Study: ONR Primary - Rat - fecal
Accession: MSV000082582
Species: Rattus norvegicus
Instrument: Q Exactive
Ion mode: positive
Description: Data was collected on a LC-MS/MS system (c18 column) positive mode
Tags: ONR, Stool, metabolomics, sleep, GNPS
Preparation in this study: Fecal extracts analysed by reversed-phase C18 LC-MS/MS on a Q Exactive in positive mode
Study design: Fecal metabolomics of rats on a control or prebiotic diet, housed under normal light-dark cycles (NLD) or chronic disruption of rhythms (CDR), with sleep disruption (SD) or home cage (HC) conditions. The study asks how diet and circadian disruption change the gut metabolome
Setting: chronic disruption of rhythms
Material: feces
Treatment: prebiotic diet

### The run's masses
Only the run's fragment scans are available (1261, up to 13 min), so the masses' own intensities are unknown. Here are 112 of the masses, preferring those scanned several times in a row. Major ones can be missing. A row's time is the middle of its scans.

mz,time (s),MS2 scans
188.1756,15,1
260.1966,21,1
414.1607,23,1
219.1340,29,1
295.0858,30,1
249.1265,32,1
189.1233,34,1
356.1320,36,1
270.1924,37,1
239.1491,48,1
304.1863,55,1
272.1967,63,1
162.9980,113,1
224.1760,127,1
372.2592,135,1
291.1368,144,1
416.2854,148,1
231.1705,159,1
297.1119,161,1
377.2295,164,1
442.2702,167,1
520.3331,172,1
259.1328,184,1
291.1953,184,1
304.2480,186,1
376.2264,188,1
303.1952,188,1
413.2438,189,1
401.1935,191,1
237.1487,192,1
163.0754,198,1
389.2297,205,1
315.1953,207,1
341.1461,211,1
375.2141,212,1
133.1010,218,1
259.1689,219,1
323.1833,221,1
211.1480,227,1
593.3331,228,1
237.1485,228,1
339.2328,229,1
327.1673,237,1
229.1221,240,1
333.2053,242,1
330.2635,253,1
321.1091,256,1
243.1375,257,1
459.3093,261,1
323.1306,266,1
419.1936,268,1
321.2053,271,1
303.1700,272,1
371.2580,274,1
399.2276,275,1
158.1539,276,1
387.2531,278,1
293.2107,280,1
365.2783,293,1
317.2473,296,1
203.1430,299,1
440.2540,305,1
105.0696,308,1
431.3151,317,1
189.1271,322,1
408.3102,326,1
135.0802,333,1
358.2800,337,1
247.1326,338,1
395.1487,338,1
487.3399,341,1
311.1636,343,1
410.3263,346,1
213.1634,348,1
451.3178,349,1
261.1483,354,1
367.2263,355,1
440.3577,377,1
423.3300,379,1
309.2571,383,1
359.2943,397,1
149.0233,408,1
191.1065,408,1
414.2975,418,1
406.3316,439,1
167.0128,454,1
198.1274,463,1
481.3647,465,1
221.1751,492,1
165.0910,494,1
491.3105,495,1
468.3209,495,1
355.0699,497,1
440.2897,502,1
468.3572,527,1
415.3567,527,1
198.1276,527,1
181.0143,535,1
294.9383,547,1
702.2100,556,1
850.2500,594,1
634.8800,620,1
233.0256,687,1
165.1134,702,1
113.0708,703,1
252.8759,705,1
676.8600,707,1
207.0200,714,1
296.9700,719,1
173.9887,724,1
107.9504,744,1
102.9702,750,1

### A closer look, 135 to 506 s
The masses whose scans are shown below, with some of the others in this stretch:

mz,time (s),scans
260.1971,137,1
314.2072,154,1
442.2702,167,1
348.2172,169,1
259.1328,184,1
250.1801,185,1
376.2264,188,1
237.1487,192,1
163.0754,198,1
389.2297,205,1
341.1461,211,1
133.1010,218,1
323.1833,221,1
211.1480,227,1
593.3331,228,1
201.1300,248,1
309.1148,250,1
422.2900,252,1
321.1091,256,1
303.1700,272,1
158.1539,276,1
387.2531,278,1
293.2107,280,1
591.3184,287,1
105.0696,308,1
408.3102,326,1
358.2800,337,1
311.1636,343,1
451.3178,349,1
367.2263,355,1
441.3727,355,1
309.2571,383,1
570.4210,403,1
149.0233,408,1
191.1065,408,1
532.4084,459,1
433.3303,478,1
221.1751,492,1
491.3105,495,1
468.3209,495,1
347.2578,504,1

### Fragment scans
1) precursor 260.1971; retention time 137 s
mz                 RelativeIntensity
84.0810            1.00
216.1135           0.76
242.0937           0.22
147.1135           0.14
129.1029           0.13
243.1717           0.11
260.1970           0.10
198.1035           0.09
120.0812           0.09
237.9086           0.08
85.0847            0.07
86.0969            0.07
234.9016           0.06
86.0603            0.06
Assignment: Ion C12H26N3O3+, likely [M+H]+ of C12H25N3O3; structure open. Estimated probability 0.80. Class: Carboxylic acids and derivatives.
Peaks:
m/z 84.0810 C5H10N+ (C7H16N2O3 lost)
m/z 86.0603 C4H8NO+ (C8H18N2O2 lost)
m/z 86.0969 C5H12N+ (C7H14N2O3 lost)
m/z 120.0812 C8H10N+
m/z 129.1029 C6H13N2O+ (C6H13NO2 lost)
m/z 147.1135 C6H15N2O2+ (C6H11NO lost)
m/z 243.1717 C12H23N2O3+ (NH3 lost)
m/z 260.1970 precursor
Candidates for C12H25N3O3 [M+H]+, with the chance of each:
H-Lys-Leu-OH, CC(C)CC(NC(=O)C(N)CCCCN)C(=O)O, p=13%
none of these, p=87%

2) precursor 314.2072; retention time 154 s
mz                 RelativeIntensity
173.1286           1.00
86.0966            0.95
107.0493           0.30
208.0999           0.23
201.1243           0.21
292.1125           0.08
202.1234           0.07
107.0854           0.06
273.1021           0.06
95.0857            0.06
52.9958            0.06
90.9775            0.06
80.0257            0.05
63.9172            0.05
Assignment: Tentative composition C15H28N3O4+. Estimated probability 0.68.
Peaks:
m/z 86.0966 C5H12N+
m/z 95.0857 C7H11+
m/z 107.0493 C7H7O+
m/z 107.0854 C8H11+
m/z 173.1286 C8H17N2O2+ (C7H11NO2 lost)
m/z 201.1243 C9H17N2O3+ (C6H11NO lost)
m/z 202.1234 C13H16NO+

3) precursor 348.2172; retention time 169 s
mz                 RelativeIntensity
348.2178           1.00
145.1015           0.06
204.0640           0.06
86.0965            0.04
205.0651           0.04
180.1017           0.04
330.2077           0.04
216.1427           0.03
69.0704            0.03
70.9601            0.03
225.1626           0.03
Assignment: Tentative composition C20H30NO4+. Estimated probability 0.82.
Peaks:
m/z 69.0704 C5H9+
m/z 86.0965 C5H12N+
m/z 145.1015 C11H13+
m/z 180.1017 C10H14NO2+ (C10H16O2 lost)
m/z 330.2077 C20H28NO3+ (H2O lost)
m/z 348.2178 precursor

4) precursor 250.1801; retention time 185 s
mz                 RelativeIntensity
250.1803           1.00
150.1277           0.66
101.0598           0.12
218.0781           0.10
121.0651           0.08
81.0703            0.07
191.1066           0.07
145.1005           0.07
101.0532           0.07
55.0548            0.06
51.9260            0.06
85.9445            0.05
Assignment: Tentative composition C15H24NO2+. Estimated probability 0.64.
Peaks:
m/z 55.0548 C4H7+ (C11H17NO2 lost)
m/z 81.0703 C6H9+ (C9H15NO2 lost)
m/z 101.0598 C5H9O2+ (C10H15N lost)
m/z 121.0651 C8H9O+ (C7H15NO lost)
m/z 145.1005 C11H13+ (C4H11NO2 lost)
m/z 150.1277 C10H16N+ (C5H8O2 lost)
m/z 191.1066 C12H15O2+ (C3H9N lost)
m/z 250.1803 precursor

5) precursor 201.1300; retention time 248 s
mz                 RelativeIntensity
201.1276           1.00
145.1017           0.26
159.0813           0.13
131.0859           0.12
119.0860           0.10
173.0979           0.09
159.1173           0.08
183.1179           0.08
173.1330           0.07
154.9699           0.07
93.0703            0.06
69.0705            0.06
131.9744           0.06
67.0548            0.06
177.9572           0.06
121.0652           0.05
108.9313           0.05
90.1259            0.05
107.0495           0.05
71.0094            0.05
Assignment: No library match. No formula scored well. Precursor loses C2H4 to 173.0979. Small ions: 69.0705 C5H9+, 67.0548 C5H7+.

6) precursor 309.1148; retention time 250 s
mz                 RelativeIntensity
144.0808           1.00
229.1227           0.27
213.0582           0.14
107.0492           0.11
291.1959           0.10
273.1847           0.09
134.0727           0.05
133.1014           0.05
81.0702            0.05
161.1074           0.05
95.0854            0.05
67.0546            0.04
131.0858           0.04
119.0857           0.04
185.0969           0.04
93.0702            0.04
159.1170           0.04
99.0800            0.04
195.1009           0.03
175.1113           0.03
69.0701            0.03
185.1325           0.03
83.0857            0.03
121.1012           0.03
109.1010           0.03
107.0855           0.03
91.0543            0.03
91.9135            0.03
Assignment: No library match. Candidate ion formulas, none certain: C17H14FN4O+, score 0.18. Small ions: 144.0808 C10H10N+, 133.1014 C10H13+, 107.0492 C7H7O+.

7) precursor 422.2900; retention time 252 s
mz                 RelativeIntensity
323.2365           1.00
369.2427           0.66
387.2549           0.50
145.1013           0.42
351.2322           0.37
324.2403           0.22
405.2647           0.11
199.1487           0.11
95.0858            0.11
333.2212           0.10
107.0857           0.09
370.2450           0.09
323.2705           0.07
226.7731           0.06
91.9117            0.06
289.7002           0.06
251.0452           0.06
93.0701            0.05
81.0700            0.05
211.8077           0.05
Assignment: Tentatively 3a-7,12-diketo-cholanic-acid, CC(CCC(=O)O)C1CCC2C3C(=O)CC4CC(O)CCC4(C)C3CC(=O)C12C or a related isomer (C24H36O5, [M+NH4]+). Estimated probability 0.54.
Peaks:
m/z 81.0700 C6H9+
m/z 93.0701 C7H9+
m/z 95.0858 C7H11+
m/z 107.0857 C8H11+
m/z 145.1013 C11H13+
m/z 199.1487 C15H19+
m/z 323.2365 C23H31O+
m/z 333.2212 C24H29O+
m/z 351.2322 C24H31O2+
m/z 369.2427 C24H33O3+ (2 H2O + NH3 lost)
m/z 387.2549 C24H35O4+ (H2O + NH3 lost)
m/z 405.2647 C24H37O5+ (NH3 lost)
Candidates for C24H36O5 [M+NH4]+, with the chance of each:
3a-7,12-diketo-cholanic-acid, CC(CCC(=O)O)C1CCC2C3C(=O)CC4CC(O)CCC4(C)C3CC(=O)C12C, p=13%
3alpha,11-Dihydroxy-12-oxo-5beta-chol-9(11)-en-24-oic Acid, CC(CCC(=O)O)C1CCC2C3CCC4CC(O)CCC4(C)C3=C(O)C(=O)C12C, p=4%
none of these, p=83%

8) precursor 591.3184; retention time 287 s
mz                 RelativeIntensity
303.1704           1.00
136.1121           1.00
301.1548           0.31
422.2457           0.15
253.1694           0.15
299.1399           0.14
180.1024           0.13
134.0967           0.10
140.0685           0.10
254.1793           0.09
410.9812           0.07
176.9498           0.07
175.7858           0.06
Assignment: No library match. No formula scored well. Small ions: 136.1121 C9H14N+, 134.0967 C9H12N+.

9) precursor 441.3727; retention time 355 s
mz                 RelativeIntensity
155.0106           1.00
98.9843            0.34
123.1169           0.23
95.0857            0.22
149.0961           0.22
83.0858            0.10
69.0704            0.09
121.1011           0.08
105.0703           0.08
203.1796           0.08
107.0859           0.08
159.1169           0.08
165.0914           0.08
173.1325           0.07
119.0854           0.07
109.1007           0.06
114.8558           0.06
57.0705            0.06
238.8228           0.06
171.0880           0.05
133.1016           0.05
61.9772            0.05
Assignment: The ion is C30H49O2+. A better scan would help confirm this. Some main peaks are unassigned, so the spectrum may be mixed.

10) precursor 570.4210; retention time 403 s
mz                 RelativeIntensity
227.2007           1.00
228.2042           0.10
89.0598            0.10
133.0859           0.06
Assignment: Likely CCCCCCCCCCCC(=O)OCCOCCOCCOCCOCCOCCOCCOCCO or a close isomer (C28H56O10, [M+NH4]+). Estimated probability 0.76. Class: Fatty Acyls.
Peaks:
m/z 89.0598 C4H9O2+
m/z 133.0859 C6H13O3+
m/z 227.2007 C14H27O2+

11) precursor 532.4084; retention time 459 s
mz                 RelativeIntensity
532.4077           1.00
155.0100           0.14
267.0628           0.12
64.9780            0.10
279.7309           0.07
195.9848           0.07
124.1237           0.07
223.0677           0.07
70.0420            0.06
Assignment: Tentative composition C29H55N3NaO4+. Another ion of the same compound would help confirm this.

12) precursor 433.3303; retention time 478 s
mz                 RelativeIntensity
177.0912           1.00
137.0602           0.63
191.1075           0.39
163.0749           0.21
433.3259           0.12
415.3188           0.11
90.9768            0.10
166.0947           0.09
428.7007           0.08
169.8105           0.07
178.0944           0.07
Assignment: Tentatively Cc1cc(O)cc2c1OC(C)(CCCC(C)CCCC(C)CCCC(C)C(=O)O)CC2 or a related isomer (C27H44O4, [M+H]+). Estimated probability 0.69. Class: Prenol lipids.
Peaks:
m/z 137.0602 C8H9O2+
m/z 163.0749 C10H11O2+
m/z 177.0912 C11H13O2+
m/z 191.1075 C12H15O2+

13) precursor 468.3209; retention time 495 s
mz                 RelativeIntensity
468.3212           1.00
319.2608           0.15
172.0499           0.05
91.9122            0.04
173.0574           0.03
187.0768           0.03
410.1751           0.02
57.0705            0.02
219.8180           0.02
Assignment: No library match. No formula scored well. Small ions: 172.0499 C9H6N3O+, 57.0705 C4H9+.

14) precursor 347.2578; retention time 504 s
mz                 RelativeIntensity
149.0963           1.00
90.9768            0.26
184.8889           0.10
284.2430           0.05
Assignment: Tentative composition C22H35O3+. Estimated probability 0.88.
Peaks:
m/z 149.0963 C10H13O+ (C12H22O2 lost)

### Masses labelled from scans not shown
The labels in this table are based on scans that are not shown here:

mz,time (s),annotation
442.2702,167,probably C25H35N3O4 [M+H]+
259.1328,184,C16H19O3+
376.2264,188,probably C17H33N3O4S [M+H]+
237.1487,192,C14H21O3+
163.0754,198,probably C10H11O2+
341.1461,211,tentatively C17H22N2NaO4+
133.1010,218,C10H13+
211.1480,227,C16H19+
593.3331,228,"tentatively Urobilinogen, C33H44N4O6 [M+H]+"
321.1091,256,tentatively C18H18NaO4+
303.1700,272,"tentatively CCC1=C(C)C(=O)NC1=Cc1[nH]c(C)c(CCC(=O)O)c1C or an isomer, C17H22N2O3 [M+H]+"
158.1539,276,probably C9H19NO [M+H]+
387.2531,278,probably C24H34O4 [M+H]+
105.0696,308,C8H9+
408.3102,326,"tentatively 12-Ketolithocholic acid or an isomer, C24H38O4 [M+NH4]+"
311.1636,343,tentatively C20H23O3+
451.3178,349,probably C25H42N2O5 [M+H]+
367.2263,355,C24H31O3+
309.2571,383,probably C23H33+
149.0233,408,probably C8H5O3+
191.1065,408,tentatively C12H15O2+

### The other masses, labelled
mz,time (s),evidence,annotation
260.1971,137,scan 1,probably C12H25N3O3 [M+H]+
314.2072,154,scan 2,tentatively C15H28N3O4+
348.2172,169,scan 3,tentatively C20H30NO4+
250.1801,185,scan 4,tentatively C15H24NO2+
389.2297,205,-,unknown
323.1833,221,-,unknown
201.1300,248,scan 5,unknown
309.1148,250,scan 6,unknown
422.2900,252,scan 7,"tentatively 3a-7,12-diketo-cholanic-acid or an isomer, C24H36O5 [M+NH4]+"
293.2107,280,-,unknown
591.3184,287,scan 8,unknown
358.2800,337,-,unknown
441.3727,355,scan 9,probably C30H49O2+ (the spectrum may be mixed)
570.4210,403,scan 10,"likely CCCCCCCCCCCC(=O)OCCOCCOCCOCCOCCOCCOCCOCCO or an isomer, C28H56O10 [M+NH4]+, usually a lab contaminant"
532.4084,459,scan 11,tentatively C29H55N3NaO4+
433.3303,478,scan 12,"tentatively Cc1cc(O)cc2c1OC(C)(CCCC(C)CCCC(C)CCCC(C)C(=O)O)CC2 or an isomer, C27H44O4 [M+H]+"
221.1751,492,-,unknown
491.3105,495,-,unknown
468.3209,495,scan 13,unknown
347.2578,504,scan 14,tentatively C22H35O3+